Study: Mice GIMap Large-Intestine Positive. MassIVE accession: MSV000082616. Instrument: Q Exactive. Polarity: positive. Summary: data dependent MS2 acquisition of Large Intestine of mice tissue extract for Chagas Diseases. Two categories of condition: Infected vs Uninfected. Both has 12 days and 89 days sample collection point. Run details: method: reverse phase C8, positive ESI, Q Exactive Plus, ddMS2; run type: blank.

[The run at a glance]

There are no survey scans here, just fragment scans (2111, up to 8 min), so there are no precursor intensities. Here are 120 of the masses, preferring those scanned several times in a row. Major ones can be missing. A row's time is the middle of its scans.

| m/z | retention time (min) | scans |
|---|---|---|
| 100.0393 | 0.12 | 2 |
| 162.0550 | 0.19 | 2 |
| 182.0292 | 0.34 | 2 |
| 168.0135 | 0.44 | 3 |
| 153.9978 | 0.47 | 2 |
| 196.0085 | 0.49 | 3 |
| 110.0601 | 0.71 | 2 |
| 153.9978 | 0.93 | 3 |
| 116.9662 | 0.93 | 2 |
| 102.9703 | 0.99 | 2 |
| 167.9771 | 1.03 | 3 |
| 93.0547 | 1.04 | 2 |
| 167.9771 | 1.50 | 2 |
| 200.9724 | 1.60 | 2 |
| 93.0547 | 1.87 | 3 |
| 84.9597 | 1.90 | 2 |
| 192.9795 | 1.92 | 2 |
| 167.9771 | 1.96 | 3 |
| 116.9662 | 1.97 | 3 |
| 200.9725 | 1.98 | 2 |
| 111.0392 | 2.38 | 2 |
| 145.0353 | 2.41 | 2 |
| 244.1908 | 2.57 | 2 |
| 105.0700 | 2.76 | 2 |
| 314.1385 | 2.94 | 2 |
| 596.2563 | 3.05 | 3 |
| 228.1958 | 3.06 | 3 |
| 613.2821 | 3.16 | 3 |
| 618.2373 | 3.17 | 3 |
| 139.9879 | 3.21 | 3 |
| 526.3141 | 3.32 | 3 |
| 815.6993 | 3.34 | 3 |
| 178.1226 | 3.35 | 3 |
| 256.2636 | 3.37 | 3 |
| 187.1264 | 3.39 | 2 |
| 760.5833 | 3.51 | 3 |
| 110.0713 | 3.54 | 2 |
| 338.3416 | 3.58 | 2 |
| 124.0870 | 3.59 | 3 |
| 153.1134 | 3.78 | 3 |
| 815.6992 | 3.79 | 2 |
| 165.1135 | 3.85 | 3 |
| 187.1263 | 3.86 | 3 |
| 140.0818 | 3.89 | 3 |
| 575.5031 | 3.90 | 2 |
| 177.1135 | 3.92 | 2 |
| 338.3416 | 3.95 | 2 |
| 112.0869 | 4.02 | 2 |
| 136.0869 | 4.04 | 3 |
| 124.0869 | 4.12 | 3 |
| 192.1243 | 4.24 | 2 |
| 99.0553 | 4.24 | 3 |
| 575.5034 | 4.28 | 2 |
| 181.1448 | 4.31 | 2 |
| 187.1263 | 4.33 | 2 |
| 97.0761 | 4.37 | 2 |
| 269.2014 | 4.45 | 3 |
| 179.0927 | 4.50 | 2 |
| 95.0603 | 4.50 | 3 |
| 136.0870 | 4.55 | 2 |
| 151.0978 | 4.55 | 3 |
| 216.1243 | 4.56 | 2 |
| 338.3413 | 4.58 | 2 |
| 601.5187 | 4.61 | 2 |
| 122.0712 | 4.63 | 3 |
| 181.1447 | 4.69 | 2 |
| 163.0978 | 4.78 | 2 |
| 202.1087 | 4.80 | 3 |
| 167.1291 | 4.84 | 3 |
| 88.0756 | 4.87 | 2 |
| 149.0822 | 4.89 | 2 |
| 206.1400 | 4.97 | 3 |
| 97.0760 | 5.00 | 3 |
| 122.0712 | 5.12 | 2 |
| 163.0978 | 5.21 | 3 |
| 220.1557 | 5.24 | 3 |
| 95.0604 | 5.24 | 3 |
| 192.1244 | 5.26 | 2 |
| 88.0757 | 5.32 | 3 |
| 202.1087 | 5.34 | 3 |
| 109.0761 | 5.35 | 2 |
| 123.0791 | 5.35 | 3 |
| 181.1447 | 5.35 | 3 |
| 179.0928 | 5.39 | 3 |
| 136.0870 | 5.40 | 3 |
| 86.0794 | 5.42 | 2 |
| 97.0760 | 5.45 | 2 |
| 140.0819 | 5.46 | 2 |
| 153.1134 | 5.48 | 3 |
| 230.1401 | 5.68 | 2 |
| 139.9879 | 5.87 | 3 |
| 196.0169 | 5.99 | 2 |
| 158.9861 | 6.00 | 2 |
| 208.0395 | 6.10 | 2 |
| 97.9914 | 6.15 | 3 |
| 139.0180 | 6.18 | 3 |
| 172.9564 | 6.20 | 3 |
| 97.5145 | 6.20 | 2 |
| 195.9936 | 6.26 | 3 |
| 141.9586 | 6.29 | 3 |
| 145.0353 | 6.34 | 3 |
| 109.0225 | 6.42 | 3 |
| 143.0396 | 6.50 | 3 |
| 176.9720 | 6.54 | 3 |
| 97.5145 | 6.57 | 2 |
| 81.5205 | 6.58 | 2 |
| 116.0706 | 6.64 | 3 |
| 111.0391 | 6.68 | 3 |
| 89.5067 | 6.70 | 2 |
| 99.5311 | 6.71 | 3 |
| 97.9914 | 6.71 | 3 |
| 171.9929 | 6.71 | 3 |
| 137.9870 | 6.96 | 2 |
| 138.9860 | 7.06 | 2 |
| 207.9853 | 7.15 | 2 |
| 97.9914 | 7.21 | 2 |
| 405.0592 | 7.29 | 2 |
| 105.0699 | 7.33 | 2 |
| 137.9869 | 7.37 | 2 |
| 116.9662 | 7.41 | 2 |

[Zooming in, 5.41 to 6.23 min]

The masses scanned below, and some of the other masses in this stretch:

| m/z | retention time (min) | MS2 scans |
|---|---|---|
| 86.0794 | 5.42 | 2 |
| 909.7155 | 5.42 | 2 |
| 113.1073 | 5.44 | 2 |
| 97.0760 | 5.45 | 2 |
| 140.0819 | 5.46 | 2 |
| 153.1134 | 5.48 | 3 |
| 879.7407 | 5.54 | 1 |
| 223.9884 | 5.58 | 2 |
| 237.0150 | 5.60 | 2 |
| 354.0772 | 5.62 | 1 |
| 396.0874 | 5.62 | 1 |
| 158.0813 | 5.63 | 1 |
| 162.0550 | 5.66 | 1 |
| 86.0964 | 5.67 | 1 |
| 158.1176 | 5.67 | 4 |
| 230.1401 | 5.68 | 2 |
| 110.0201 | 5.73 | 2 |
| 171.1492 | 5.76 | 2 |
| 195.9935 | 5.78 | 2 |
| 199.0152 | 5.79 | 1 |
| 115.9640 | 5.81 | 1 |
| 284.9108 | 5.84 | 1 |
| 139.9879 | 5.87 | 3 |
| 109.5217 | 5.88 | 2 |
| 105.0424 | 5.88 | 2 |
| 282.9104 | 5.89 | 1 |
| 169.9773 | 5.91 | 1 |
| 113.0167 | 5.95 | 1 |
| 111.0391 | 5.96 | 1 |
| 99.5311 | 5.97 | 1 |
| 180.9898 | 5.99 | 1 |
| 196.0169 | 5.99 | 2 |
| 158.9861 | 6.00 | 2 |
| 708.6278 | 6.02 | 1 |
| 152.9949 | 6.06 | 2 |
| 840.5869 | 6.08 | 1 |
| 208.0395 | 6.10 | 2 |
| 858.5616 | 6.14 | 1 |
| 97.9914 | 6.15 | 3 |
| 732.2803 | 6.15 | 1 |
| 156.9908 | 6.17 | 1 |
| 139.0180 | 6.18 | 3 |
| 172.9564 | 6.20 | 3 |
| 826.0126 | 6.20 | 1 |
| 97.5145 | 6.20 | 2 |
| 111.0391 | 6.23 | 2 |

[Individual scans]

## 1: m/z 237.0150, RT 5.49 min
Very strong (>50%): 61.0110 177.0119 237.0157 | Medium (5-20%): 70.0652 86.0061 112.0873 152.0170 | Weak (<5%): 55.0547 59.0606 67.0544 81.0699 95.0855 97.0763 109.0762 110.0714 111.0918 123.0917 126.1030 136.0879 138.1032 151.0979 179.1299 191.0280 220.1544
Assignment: [M+H]+ of C10H8N2OS2; best candidate, uncertain: 2-(4,5-dihydro-1,3-thiazol-2-yl)-1,3-benzothiazol-6-ol, Oc1ccc2nc(C3=NCCS3)sc2c1. Confidence 0.52.
Ranked candidates for C10H8N2OS2 [M+H]+:
- 2-(4,5-dihydro-1,3-thiazol-2-yl)-1,3-benzothiazol-6-ol, Oc1ccc2nc(C3=NCCS3)sc2c1, p=52%
- none of these, p=48%
Peak formulas, by exact mass:
- m/z 61.0110 C2H5S+ (C8H4N2OS lost)
- m/z 86.0061 C3H4NS+ (C7H5NOS lost)
- m/z 152.0170 C7H6NOS+ (C3H3NS lost)
- m/z 177.0119 C8H5N2OS+ (C2H4S lost)
- m/z 237.0157 precursor

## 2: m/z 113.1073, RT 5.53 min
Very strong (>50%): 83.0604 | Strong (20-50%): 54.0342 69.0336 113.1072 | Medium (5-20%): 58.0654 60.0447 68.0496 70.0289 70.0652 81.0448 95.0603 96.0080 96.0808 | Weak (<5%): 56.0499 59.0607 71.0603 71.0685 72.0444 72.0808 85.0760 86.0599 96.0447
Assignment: Ion C6H13N2+, likely [M+H]+ of C6H12N2; structure open. Confidence 0.88.
Peak formulas, by exact mass:
- m/z 54.0342 C3H4N+ (C3H9N lost)
- m/z 56.0499 C3H6N+ (C3H7N lost)
- m/z 58.0654 C3H8N+ (C3H5N lost)
- m/z 68.0496 C4H6N+ (C2H7N lost)
- m/z 70.0652 C4H8N+ (C2H5N lost)
- m/z 72.0808 C4H10N+ (C2H3N lost)
- m/z 83.0604 C4H7N2+ (C2H6 lost)
- m/z 96.0808 C6H10N+ (NH3 lost)
- m/z 113.1072 precursor

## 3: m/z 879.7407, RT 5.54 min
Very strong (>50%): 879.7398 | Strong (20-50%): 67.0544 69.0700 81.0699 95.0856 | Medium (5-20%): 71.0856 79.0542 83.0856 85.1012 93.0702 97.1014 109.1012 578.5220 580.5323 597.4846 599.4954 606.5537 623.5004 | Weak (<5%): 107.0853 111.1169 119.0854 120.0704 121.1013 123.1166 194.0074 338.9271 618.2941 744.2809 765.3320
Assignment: Ion C55H100NaO6+, likely [M+Na]+ of C55H100O6; structure open. Confidence 0.90.
Peak formulas, by exact mass:
- m/z 67.0544 C5H7+
- m/z 69.0700 C5H9+
- m/z 71.0856 C5H11+
- m/z 79.0542 C6H7+
- m/z 81.0699 C6H9+
- m/z 83.0856 C6H11+
- m/z 85.1012 C6H13+
- m/z 93.0702 C7H9+
- m/z 95.0856 C7H11+
- m/z 97.1014 C7H13+
- m/z 107.0853 C8H11+
- m/z 109.1012 C8H13+
- m/z 111.1169 C8H15+
- m/z 119.0854 C9H11+
- m/z 121.1013 C9H13+
- m/z 123.1166 C9H15+
- m/z 597.4846 C37H66NaO4+
- m/z 623.5004 C39H68NaO4+
- m/z 879.7398 precursor

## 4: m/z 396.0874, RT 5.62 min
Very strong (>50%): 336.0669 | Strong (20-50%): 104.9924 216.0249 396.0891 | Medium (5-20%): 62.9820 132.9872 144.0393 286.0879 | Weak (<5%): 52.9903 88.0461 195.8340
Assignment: Mass differences fit C2H4O2 to 336.0669, C6H12O6 to 216.0249.

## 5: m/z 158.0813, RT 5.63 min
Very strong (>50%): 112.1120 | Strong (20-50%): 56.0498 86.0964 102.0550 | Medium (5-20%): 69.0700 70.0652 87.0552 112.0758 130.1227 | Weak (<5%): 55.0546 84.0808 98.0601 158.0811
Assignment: Ion C7H12NO3+, likely [M+H]+ of C7H11NO3; structure open. Confidence 0.75.
Peak formulas, by exact mass:
- m/z 56.0498 C3H6N+ (C4H6O3 lost)
- m/z 69.0700 C5H9+ (C2H3NO3 lost)
- m/z 70.0652 C4H8N+ (C3H4O3 lost)
- m/z 86.0964 C5H12N+ (C2O3 lost)
- m/z 102.0550 C4H8NO2+ (C3H4O lost)
- m/z 112.0758 C6H10NO+ (CH2O2 lost)
- m/z 158.0811 precursor

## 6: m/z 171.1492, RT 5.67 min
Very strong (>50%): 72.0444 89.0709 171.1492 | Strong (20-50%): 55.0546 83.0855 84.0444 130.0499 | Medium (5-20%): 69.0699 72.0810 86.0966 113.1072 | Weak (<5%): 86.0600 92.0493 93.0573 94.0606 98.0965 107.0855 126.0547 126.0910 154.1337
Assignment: Ion C9H19N2O+, likely [M+H]+ of C9H18N2O; structure open. Confidence 0.77.
Ranked candidates for C9H18N2O [M+H]+:
- 3-Cyclohexyl-1,1-dimethylurea, CN(C)C(=O)NC1CCCCC1, p=41%
- none of these, p=59%
Peak formulas, by exact mass:
- m/z 55.0546 C4H7+ (C5H12N2O lost)
- m/z 69.0699 C5H9+ (C4H10N2O lost)
- m/z 72.0444 C3H6NO+ (C6H13N lost)
- m/z 72.0810 C4H10N+ (C5H9NO lost)
- m/z 83.0855 C6H11+ (C3H8N2O lost)
- m/z 84.0444 C4H6NO+ (C5H13N lost)
- m/z 86.0966 C5H12N+ (C4H7NO lost)
- m/z 89.0709 C3H9N2O+ (C6H10 lost)
- m/z 113.1072 C6H13N2+ (C3H6O lost)
- m/z 171.1492 precursor

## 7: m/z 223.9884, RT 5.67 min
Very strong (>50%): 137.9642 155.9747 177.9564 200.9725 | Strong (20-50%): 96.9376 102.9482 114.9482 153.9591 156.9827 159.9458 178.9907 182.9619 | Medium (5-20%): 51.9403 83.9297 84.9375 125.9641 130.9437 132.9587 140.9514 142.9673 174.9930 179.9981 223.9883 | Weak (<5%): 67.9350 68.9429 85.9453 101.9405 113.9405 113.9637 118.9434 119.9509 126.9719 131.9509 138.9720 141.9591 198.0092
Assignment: Likely inorganic or metal-containing ion. Confidence 0.80.

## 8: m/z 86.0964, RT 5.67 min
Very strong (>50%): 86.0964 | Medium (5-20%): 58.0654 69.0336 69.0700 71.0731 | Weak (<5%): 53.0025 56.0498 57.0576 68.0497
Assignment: Ion C5H12N+, likely [M+H]+ of C5H11N; structure open. Confidence 0.72.
Peak formulas, by exact mass:
- m/z 56.0498 C3H6N+ (C2H6 lost)
- m/z 58.0654 C3H8N+ (C2H4 lost)
- m/z 69.0700 C5H9+ (NH3 lost)
- m/z 86.0964 precursor

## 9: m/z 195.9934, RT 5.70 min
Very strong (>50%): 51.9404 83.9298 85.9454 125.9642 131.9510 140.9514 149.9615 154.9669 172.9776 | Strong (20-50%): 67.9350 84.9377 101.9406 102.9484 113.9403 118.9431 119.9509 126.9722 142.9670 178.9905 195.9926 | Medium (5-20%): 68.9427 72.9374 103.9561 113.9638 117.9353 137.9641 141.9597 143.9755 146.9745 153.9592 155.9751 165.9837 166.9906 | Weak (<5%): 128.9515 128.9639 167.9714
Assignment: Likely inorganic or metal-containing ion. Confidence 0.80.

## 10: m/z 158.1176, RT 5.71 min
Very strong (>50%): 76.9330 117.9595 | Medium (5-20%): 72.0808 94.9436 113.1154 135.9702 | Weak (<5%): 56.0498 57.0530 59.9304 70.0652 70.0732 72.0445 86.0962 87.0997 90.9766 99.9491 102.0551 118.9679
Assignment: Best ion formula, uncertain: C8H16NO2+. Some main peaks are unassigned, so the spectrum may be mixed.

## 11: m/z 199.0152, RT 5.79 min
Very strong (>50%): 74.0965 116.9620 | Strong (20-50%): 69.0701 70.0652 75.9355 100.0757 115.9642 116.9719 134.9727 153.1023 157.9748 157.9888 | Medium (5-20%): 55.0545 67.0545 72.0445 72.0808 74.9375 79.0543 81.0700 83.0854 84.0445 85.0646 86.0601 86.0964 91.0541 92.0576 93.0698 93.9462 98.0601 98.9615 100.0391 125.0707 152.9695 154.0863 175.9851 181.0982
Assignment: Fragments with one fitting formula: 100.0391 C4H6NO2+, 91.0541 C7H7+, 79.0543 C6H7+, 67.0545 C5H7+, 55.0545 C4H7+.

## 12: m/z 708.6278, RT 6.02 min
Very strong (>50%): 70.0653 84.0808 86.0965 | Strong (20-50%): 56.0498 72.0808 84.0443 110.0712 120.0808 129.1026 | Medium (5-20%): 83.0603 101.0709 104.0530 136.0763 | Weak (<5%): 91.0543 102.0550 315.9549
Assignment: Fragments with one fitting formula: 129.1026 C6H13N2O+, 120.0808 C8H10N+, 110.0712 C5H8N3+, 101.0709 C4H9N2O+, 86.0965 C5H12N+, 84.0808 C5H10N+, 84.0443 C4H6NO+, 83.0603 C4H7N2+, 72.0808 C4H10N+, 70.0653 C4H8N+, 56.0498 C3H6N+. Possible markers: 120.0808 (phenylalanine immonium), 110.0712 (histidine immonium), 86.0965 (leucine or isoleucine immonium).

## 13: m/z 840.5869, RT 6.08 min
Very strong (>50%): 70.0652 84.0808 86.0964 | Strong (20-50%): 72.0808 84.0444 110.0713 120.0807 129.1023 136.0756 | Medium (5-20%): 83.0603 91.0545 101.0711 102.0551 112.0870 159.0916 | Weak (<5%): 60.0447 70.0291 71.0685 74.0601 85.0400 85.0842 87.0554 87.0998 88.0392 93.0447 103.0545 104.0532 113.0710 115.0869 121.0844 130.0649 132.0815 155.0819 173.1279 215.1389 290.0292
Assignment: Fragments with one fitting formula: 159.0916 C10H11N2+, 136.0756 C8H10NO+, 129.1023 C6H13N2O+, 120.0807 C8H10N+, 112.0870 C5H10N3+, 110.0713 C5H8N3+, 102.0551 C4H8NO2+, 101.0711 C4H9N2O+, 91.0545 C7H7+, 86.0964 C5H12N+, 84.0808 C5H10N+, 84.0444 C4H6NO+, 83.0603 C4H7N2+, 72.0808 C4H10N+, 70.0652 C4H8N+. Possible markers: 136.0756 (tyrosine immonium), 120.0807 (phenylalanine immonium), 110.0713 (histidine immonium).

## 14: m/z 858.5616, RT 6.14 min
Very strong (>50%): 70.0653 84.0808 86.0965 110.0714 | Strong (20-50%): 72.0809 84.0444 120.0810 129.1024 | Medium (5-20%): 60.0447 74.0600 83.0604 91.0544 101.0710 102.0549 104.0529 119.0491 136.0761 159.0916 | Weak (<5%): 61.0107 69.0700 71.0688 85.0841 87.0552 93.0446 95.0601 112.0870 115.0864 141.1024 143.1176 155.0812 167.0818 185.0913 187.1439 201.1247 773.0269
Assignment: Fragments with one fitting formula: 159.0916 C10H11N2+, 136.0761 C8H10NO+, 129.1024 C6H13N2O+, 120.0810 C8H10N+, 110.0714 C5H8N3+, 102.0549 C4H8NO2+, 101.0710 C4H9N2O+, 91.0544 C7H7+, 86.0965 C5H12N+, 84.0808 C5H10N+, 84.0444 C4H6NO+, 83.0604 C4H7N2+, 74.0600 C3H8NO+, 72.0809 C4H10N+, 70.0653 C4H8N+, 60.0447 C2H6NO+. Possible markers: 136.0761 (tyrosine immonium), 120.0810 (phenylalanine immonium), 110.0714 (histidine immonium).

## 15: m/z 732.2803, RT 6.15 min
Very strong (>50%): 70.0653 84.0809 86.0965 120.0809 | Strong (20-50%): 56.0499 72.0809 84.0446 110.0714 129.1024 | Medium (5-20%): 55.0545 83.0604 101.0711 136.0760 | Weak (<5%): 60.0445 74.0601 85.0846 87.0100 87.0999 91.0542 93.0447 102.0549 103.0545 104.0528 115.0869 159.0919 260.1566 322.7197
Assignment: Fragments with one fitting formula: 136.0760 C8H10NO+, 129.1024 C6H13N2O+, 120.0809 C8H10N+, 110.0714 C5H8N3+, 101.0711 C4H9N2O+, 86.0965 C5H12N+, 84.0809 C5H10N+, 84.0446 C4H6NO+, 83.0604 C4H7N2+, 72.0809 C4H10N+, 70.0653 C4H8N+, 56.0499 C3H6N+, 55.0545 C4H7+. Possible markers: 120.0809 (phenylalanine immonium), 110.0714 (histidine immonium), 86.0965 (leucine or isoleucine immonium).

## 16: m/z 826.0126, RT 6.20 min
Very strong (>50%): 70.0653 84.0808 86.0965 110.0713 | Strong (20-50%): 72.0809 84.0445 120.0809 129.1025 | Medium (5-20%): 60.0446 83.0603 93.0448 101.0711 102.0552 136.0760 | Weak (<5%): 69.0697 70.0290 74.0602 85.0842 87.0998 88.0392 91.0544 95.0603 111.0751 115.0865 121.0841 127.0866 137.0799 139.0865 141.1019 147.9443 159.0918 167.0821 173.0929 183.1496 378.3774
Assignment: Fragments with one fitting formula: 136.0760 C8H10NO+, 129.1025 C6H13N2O+, 120.0809 C8H10N+, 110.0713 C5H8N3+, 102.0552 C4H8NO2+, 101.0711 C4H9N2O+, 93.0448 C5H5N2+, 86.0965 C5H12N+, 84.0808 C5H10N+, 84.0445 C4H6NO+, 83.0603 C4H7N2+, 72.0809 C4H10N+, 70.0653 C4H8N+, 60.0446 C2H6NO+. Possible markers: 120.0809 (phenylalanine immonium), 110.0713 (histidine immonium), 86.0965 (leucine or isoleucine immonium).

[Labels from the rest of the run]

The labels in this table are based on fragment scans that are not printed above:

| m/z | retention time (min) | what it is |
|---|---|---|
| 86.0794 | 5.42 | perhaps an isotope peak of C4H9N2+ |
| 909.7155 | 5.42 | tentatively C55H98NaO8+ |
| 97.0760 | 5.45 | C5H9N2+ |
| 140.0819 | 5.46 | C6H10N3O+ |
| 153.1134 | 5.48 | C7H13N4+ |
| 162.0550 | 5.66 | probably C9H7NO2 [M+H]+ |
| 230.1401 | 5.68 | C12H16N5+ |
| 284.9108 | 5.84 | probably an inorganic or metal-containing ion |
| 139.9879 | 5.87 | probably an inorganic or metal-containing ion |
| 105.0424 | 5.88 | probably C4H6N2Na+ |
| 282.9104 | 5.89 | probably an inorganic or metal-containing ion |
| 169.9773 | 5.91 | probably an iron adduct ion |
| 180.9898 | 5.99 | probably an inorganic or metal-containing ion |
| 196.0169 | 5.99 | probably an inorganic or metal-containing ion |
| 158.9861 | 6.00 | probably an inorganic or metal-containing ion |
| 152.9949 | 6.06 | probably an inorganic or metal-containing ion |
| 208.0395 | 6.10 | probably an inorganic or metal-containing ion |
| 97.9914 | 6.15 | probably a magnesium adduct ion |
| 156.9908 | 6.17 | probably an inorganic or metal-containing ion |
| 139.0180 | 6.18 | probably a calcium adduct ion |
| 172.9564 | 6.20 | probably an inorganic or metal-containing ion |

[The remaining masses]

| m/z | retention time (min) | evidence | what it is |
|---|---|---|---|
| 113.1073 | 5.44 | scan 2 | probably C6H12N2 [M+H]+ |
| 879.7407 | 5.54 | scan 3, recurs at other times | probably C55H100O6 [M+Na]+ (perhaps background, or a peak's tail) |
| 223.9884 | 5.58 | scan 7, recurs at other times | probably an inorganic or metal-containing ion (perhaps background, or a peak's tail) |
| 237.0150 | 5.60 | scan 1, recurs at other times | tentatively 2-(4,5-dihydro-1,3-thiazol-2-yl)-1,3-benzothiazol-6-ol, C10H8N2OS2 [M+H]+ (perhaps background, or a peak's tail) |
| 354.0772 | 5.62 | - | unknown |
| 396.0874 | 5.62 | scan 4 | unknown |
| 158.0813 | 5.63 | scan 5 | probably C7H11NO3 [M+H]+ |
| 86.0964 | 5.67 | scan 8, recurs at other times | probably C5H11N [M+H]+ (perhaps background, or a peak's tail) |
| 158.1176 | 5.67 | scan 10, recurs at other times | tentatively C8H16NO2+ (the spectrum may be mixed) (perhaps background, or a peak's tail) |
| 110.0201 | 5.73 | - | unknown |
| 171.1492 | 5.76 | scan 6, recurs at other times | probably C9H18N2O [M+H]+ (perhaps background, or a peak's tail) |
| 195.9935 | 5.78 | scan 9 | probably an inorganic or metal-containing ion |
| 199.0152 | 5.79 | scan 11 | unknown |
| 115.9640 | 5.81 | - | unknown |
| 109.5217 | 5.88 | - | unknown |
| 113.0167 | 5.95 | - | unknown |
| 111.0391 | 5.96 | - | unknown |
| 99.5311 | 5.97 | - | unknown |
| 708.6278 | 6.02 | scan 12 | unknown |
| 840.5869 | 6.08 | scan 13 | unknown |
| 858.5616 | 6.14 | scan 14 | unknown |
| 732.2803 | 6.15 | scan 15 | unknown |
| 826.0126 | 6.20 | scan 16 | unknown |
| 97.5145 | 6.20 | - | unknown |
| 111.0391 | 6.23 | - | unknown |